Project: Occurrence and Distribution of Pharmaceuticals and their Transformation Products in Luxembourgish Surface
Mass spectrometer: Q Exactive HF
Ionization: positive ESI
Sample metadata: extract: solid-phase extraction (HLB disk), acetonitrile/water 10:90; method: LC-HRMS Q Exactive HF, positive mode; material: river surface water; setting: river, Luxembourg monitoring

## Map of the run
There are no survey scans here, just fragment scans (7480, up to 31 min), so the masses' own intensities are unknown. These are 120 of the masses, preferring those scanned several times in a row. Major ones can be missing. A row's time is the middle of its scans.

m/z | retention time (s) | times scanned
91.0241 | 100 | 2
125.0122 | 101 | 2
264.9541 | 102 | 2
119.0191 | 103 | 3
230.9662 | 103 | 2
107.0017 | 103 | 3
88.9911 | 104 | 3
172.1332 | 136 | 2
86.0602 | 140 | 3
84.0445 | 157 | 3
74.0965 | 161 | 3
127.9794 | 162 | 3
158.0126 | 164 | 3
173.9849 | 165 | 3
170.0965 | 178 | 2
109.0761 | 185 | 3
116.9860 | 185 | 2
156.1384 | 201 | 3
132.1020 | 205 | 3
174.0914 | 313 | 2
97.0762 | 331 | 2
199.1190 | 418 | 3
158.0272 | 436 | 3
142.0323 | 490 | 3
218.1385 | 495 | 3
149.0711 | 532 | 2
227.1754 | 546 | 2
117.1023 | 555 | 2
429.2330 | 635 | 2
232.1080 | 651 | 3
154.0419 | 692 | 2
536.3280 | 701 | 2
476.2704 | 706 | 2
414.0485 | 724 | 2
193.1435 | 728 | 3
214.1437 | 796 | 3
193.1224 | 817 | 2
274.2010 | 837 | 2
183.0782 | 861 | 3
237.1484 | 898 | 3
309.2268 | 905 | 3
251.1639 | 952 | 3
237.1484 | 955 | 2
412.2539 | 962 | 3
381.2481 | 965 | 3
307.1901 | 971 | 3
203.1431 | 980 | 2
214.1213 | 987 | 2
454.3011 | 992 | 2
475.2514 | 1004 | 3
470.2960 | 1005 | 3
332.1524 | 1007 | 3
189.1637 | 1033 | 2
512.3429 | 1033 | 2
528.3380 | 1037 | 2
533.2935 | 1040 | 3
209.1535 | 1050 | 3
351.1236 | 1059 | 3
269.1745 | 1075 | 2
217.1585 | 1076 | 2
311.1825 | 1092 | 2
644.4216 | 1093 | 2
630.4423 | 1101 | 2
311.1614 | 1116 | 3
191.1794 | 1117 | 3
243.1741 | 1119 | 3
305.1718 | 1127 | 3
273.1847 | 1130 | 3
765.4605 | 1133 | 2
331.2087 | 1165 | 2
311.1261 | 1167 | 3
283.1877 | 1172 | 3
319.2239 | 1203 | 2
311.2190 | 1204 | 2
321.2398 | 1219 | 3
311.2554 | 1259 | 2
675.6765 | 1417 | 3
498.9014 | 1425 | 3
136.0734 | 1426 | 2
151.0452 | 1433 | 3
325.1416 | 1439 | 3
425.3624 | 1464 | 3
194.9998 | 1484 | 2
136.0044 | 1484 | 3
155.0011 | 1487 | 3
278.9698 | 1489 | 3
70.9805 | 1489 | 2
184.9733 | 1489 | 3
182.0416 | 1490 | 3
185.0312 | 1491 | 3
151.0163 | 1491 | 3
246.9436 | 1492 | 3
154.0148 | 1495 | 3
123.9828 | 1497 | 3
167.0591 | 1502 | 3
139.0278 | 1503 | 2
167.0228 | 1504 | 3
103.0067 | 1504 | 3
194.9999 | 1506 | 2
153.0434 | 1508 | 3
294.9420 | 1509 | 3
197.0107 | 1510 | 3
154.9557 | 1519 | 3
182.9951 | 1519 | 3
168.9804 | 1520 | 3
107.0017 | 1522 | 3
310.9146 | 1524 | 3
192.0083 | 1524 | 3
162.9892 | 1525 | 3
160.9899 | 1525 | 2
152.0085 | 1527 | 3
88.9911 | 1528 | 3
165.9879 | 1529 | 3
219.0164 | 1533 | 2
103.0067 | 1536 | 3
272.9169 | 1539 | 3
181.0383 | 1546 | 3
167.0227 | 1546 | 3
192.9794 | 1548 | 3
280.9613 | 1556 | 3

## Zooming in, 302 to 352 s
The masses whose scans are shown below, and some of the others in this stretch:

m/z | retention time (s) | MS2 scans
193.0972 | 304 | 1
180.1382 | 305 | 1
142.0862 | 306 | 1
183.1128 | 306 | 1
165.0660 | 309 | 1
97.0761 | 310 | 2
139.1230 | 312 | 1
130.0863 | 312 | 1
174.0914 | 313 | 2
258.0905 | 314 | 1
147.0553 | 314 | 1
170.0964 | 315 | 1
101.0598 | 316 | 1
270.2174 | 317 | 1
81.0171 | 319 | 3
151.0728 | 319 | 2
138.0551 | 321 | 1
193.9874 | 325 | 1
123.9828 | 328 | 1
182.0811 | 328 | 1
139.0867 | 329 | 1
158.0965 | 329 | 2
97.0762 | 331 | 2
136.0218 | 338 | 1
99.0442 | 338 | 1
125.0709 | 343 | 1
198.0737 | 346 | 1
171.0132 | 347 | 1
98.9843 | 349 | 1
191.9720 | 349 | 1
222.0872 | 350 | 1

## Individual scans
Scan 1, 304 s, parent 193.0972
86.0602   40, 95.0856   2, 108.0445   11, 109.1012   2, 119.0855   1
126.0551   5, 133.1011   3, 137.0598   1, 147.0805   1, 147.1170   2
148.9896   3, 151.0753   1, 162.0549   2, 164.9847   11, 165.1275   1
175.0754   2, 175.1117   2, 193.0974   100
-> Ion formula C10H13N2O2+; adduct and structure open.
Fragment ions:
  193.0974: C10H13N2O2+ precursor
  162.0549: C9H8NO2+ (loss of CH5N)
  126.0551: C6H8NO2+ (loss of C4H5N)
  109.1012: C8H13+ (loss of C2N2O2)
  108.0445: C6H6NO+ (loss of C4H7NO)
  86.0602: C4H8NO+

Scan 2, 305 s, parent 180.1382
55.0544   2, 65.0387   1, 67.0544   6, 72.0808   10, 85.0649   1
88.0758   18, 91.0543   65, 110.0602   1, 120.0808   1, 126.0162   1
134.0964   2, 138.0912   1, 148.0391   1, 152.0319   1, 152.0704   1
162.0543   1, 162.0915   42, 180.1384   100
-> Ion formula C11H18NO+; adduct and structure open. Likely class: Benzene and substituted derivatives.
Fragment ions:
  180.1384: C11H18NO+ precursor
  91.0543: C7H7+ (loss of C4H11NO)
  88.0758: C4H10NO+ (loss of C7H8)
  72.0808: C4H10N+
  67.0544: C5H7+

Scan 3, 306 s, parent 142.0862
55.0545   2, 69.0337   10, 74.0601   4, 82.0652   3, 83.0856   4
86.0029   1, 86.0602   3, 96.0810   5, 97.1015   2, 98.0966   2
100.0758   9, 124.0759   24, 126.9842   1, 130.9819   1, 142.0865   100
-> Ion formula C7H12NO2+; adduct and structure open.
Fragment ions:
  142.0865: C7H12NO2+ precursor
  124.0759: C7H10NO+ (loss of H2O)
  100.0758: C5H10NO+ (loss of C2H2O)
  98.0966: C6H12N+ (loss of CO2)
  96.0810: C6H10N+ (loss of CH2O2)
  86.0602: C4H8NO+ (loss of C3H4O)
  83.0856: C6H11+ (loss of CHNO2)
  82.0652: C5H8N+ (loss of C2H4O2)
  74.0601: C3H8NO+ (loss of C4H4O)
  69.0337: C4H5O+ (loss of C3H7NO)
  55.0545: C4H7+ (loss of C3H5NO2)
Chance of each structure for C7H11NO2 [M+H]+:
  1-(2-oxopropyl)pyrrolidin-2-one, CC(=O)CN1CCCC1=O (0.33)
  something else (0.67)

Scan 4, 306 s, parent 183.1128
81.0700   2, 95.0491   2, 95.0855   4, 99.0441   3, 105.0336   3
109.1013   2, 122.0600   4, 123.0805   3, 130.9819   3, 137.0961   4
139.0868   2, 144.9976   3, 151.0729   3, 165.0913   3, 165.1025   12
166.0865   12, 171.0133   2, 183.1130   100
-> Ion formula C9H15N2O2+; adduct and structure open.
Fragment ions:
  183.1130: C9H15N2O2+ precursor
  166.0865: C9H12NO2+ (loss of NH3)
  165.1025: C9H13N2O+ (loss of H2O)
  139.0868: C7H11N2O+ (loss of C2H4O)
  123.0805: C8H11O+ (loss of CH4N2O)
  122.0600: C7H8NO+ (loss of C2H7NO)
  109.1013: C8H13+ (loss of CH2N2O2)
  105.0336: C7H5O+
  99.0441: C5H7O2+ (loss of C4H8N2)
  95.0855: C7H11+ (loss of C2H4N2O2)
  95.0491: C6H7O+ (loss of C3H8N2O)
  81.0700: C6H9+

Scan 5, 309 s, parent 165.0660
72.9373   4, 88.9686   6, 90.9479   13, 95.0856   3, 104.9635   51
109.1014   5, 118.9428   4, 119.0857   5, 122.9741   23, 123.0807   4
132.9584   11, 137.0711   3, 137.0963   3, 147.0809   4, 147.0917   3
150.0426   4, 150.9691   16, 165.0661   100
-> Tentative composition C8H9N2O2+. This ion alone may not settle the call.

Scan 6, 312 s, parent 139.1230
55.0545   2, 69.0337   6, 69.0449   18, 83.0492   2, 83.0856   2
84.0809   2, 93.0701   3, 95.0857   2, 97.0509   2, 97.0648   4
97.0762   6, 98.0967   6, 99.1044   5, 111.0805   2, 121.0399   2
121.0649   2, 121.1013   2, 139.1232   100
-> Ion formula C8H15N2+; adduct and structure open.
Fragment ions:
  139.1232: C8H15N2+ precursor
  98.0967: C6H12N+ (loss of C2H3N)
  97.0762: C5H9N2+ (loss of C3H6)
  95.0857: C7H11+ (loss of CH4N2)
  93.0701: C7H9+ (loss of CH6N2)
  84.0809: C5H10N+ (loss of C3H5N)
  83.0856: C6H11+ (loss of C2H4N2)
  69.0449: C3H5N2+ (loss of C5H10)
  55.0545: C4H7+ (loss of C4H8N2)

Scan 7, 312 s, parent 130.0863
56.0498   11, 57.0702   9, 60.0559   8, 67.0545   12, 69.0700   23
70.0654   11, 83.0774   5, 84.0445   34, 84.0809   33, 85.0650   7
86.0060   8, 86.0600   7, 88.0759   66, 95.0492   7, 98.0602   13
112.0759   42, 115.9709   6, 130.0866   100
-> Ion formula C6H12NO2+; adduct and structure open.
Fragment ions:
  130.0866: C6H12NO2+ precursor
  112.0759: C6H10NO+ (loss of H2O)
  98.0602: C5H8NO+ (loss of CH4O)
  95.0492: C6H7O+ (loss of H2O + NH3)
  88.0759: C4H10NO+ (loss of C2H2O)
  86.0600: C4H8NO+ (loss of C2H4O)
  85.0650: C5H9O+ (loss of CH3NO)
  84.0809: C5H10N+ (loss of CH2O2)
  84.0445: C4H6NO+ (loss of C2H6O)
  70.0654: C4H8N+ (loss of C2H4O2)
  69.0700: C5H9+ (loss of CH3NO2)
  67.0545: C5H7+ (loss of CH5NO2)
  57.0702: C4H9+ (loss of C2H3NO2)
  56.0498: C3H6N+ (loss of C3H6O2)

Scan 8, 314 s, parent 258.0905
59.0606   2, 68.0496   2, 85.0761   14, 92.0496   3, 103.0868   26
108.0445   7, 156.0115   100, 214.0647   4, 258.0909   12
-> Likely formula C10H15N3O3S ([M+H]+, ion C10H16N3O3S+).
Fragment ions:
  258.0909: C10H16N3O3S+ precursor
  214.0647: C8H12N3O2S+ (loss of C2H4O)
  156.0115: C6H6NO2S+
  108.0445: C6H6NO+
  103.0868: C4H11N2O+
  85.0761: C4H9N2+

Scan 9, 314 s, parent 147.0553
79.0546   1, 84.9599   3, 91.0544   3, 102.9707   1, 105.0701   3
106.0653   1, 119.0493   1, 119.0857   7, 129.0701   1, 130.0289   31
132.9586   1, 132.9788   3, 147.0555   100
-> Likely formula C8H6N2O ([M+H]+, ion C8H7N2O+).
Fragment ions:
  147.0555: C8H7N2O+ precursor
  91.0544: C7H7+ (loss of CN2O)

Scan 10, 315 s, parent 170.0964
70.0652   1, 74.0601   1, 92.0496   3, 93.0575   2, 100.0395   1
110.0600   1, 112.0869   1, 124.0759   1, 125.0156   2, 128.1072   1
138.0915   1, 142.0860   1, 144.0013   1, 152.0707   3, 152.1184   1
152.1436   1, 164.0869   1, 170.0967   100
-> Tentative composition C12H12N+.

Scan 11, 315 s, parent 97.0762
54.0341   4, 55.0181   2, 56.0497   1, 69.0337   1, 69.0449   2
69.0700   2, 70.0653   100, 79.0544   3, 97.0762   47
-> Likely formula C5H8N2 ([M+H]+, ion C5H9N2+).
Fragment ions:
  97.0762: C5H9N2+ precursor
  70.0653: C4H8N+ (loss of HCN)
  54.0341: C3H4N+ (loss of C2H5N)
Chance of each structure for C5H8N2 [M+H]+:
  pyrrolidine-2-carbonitrile, N#CC1CCCN1 (0.30)
  something else (0.70)

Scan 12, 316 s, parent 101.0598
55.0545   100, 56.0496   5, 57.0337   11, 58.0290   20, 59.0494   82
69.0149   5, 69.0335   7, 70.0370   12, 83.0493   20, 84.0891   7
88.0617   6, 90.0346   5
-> Ion formula C5H9O2+; adduct and structure open. May be an in-source fragment.
Fragment ions:
  83.0493: C5H7O+ (loss of H2O)
  69.0335: C4H5O+ (loss of CH4O)
  59.0494: C3H7O+ (loss of C2H2O)
  57.0337: C3H5O+ (loss of C2H4O)
  55.0545: C4H7+ (loss of CH2O2)

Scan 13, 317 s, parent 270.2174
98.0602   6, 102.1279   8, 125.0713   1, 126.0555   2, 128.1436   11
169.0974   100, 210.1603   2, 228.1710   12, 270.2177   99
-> Level 2: pramiracetam | C14H27N3O2 | [M+H]+ | CC(C)N(CCNC(=O)CN1CCCC1=O)C(C)C.
Fragment ions:
  270.2177: C14H28N3O2+ precursor
  228.1710: C11H22N3O2+ (loss of C3H6)
  210.1603: C11H20N3O+ (loss of C3H8O)
  169.0974: C8H13N2O2+
  128.1436: C8H18N+
  126.0555: C6H8NO2+
  125.0713: C6H9N2O+
  102.1279: C6H16N+
  98.0602: C5H8NO+

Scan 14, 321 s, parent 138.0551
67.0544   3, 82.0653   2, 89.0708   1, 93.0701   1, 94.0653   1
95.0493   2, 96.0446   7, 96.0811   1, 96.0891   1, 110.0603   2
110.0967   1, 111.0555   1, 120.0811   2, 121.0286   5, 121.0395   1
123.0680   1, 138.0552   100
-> Ion formula C7H8NO2+; adduct and structure open.
Fragment ions:
  138.0552: C7H8NO2+ precursor
  121.0286: C7H5O2+ (loss of NH3)
  110.0603: C6H8NO+ (loss of CO)
  96.0446: C5H6NO+ (loss of C2H2O)
  95.0493: C6H7O+ (loss of HNCO)
  94.0653: C6H8N+ (loss of CO2)
  82.0653: C5H8N+ (loss of C2O2)
  67.0544: C5H7+ (loss of C2HNO2)

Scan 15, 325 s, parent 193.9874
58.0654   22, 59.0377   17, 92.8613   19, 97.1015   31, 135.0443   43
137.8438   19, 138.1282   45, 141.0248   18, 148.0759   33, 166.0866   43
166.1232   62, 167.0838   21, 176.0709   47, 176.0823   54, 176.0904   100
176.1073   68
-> Unassigned.

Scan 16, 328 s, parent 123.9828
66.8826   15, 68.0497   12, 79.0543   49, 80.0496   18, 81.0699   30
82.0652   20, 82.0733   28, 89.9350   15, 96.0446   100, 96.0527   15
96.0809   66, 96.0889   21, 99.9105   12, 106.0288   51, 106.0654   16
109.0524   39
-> Not annotated.

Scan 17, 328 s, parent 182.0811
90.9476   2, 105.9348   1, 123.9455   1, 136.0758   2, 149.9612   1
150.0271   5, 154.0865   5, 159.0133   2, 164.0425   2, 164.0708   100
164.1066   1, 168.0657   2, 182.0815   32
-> Likely formula C9H11NO3 ([M+H]+, ion C9H12NO3+).
Fragment ions:
  182.0815: C9H12NO3+ precursor
  164.0708: C9H10NO2+ (loss of H2O)
  154.0865: C8H12NO2+ (loss of CO)

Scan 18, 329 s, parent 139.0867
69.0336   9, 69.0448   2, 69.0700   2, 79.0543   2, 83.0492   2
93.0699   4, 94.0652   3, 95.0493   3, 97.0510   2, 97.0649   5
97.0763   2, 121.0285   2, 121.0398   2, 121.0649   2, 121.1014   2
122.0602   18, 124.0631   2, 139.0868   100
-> Likely formula C7H10N2O ([M+H]+, ion C7H11N2O+).
Fragment ions:
  139.0868: C7H11N2O+ precursor
  122.0602: C7H8NO+ (loss of NH3)
  97.0763: C5H9N2+ (loss of C2H2O)
  97.0649: C6H9O+ (loss of CH2N2)
  95.0493: C6H7O+ (loss of CH4N2)
  94.0652: C6H8N+ (loss of CH3NO)
  83.0492: C5H7O+ (loss of C2H4N2)
  79.0543: C6H7+ (loss of CH4N2O)
  69.0700: C5H9+ (loss of C2H2N2O)
  69.0448: C3H5N2+ (loss of C4H6O)
  69.0336: C4H5O+ (loss of C3H6N2)

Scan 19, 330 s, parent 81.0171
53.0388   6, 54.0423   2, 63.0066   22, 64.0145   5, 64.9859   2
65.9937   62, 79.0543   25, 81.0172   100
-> Mass differences fit H2O to 63.0066.

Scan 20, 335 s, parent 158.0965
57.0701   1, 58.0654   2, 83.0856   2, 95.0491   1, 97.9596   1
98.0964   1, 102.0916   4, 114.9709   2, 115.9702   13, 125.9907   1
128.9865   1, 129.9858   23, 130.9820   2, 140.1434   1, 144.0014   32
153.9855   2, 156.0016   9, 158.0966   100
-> Tentative composition C11H12N+. This spectrum alone may not be enough to confirm it.

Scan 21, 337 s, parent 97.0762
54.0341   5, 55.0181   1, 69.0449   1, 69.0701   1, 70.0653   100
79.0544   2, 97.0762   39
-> Likely formula C5H8N2 ([M+H]+, ion C5H9N2+).
Fragment ions:
  97.0762: C5H9N2+ precursor
  70.0653: C4H8N+ (loss of HCN)
  54.0341: C3H4N+ (loss of C2H5N)
Chance of each structure for C5H8N2 [M+H]+:
  pyrrolidine-2-carbonitrile, N#CC1CCCN1 (0.30)
  something else (0.70)

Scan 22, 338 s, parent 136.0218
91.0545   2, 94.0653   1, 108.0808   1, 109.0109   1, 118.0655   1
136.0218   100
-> Tentative composition C7H6NS+.

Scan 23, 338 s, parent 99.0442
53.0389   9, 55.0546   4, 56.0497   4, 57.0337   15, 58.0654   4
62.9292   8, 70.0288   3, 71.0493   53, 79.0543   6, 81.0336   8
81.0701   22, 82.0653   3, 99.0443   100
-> Likely formula C5H6O2 ([M+H]+, ion C5H7O2+).
Fragment ions:
  99.0443: C5H7O2+ precursor
  81.0336: C5H5O+ (loss of H2O)
  71.0493: C4H7O+ (loss of CO)
  57.0337: C3H5O+ (loss of C2H2O)
  55.0546: C4H7+ (loss of CO2)
  53.0389: C4H5+ (loss of CH2O2)

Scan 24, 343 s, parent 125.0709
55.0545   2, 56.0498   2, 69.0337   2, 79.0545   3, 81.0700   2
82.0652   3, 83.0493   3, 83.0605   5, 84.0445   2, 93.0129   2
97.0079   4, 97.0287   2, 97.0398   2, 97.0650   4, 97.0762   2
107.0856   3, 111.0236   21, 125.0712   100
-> Likely formula C6H8N2O ([M+H]+, ion C6H9N2O+).

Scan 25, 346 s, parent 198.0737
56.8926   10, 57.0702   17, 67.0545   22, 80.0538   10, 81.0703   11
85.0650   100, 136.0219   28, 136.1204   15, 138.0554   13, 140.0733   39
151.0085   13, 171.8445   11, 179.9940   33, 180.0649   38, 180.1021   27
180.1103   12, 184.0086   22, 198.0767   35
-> Tentative composition C7H13NNaO4+.

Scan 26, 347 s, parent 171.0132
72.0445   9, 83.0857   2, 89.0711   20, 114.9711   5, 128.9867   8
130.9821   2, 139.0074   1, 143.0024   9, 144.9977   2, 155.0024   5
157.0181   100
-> Unknown.

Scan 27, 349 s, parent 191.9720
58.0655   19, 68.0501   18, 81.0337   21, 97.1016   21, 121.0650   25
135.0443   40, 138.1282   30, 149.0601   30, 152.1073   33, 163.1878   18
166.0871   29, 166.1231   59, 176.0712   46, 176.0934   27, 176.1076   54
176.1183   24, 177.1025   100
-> No confident match or formula.

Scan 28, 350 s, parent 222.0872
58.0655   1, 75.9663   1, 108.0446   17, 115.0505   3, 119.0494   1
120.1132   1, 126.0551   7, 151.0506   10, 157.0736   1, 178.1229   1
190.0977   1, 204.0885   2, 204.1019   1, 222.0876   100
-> Level 4: C10H11N3O3 | [M+H]+.
Fragment ions:
  222.0876: C10H12N3O3+ precursor
  151.0506: C7H7N2O2+ (loss of C3H5NO)
  126.0551: C6H8NO2+ (loss of C4H4N2O)
  119.0494: C8H7O+
  115.0505: C4H7N2O2+
  108.0446: C6H6NO+
  58.0655: C3H8N+

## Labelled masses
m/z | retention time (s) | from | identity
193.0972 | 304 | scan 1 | C10H13N2O2+
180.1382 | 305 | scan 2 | C11H18NO+
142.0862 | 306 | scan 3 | C7H12NO2+
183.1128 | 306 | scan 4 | C9H15N2O2+
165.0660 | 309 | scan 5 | tentatively C8H9N2O2+
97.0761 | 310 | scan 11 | probably C5H8N2 [M+H]+
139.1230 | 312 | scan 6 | C8H15N2+
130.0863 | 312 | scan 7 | C6H12NO2+
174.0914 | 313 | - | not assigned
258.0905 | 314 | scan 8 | probably C10H15N3O3S [M+H]+
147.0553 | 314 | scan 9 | probably C8H6N2O [M+H]+
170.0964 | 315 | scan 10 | tentatively C12H12N+
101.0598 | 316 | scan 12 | C5H9O2+
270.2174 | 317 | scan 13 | putatively pramiracetam, C14H27N3O2 [M+H]+
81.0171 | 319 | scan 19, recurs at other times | not assigned (perhaps background, or a peak's tail)
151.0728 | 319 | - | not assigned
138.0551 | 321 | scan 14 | C7H8NO2+
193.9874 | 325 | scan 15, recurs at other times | not assigned (perhaps background, or a peak's tail)
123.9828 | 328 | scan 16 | not assigned
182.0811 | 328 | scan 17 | probably C9H11NO3 [M+H]+
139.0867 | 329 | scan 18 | probably C7H10N2O [M+H]+
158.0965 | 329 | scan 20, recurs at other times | tentatively C11H12N+ (perhaps background, or a peak's tail)
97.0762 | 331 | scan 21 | probably C5H8N2 [M+H]+
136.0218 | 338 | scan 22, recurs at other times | tentatively C7H6NS+ (perhaps background, or a peak's tail)
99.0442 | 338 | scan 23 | probably C5H6O2 [M+H]+
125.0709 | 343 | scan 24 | probably C6H8N2O [M+H]+
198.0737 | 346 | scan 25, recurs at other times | tentatively C7H13NNaO4+ (perhaps background, or a peak's tail)
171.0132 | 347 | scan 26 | not assigned
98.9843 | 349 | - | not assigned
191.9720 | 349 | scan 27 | not assigned
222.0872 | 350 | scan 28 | probably C10H11N3O3 [M+H]+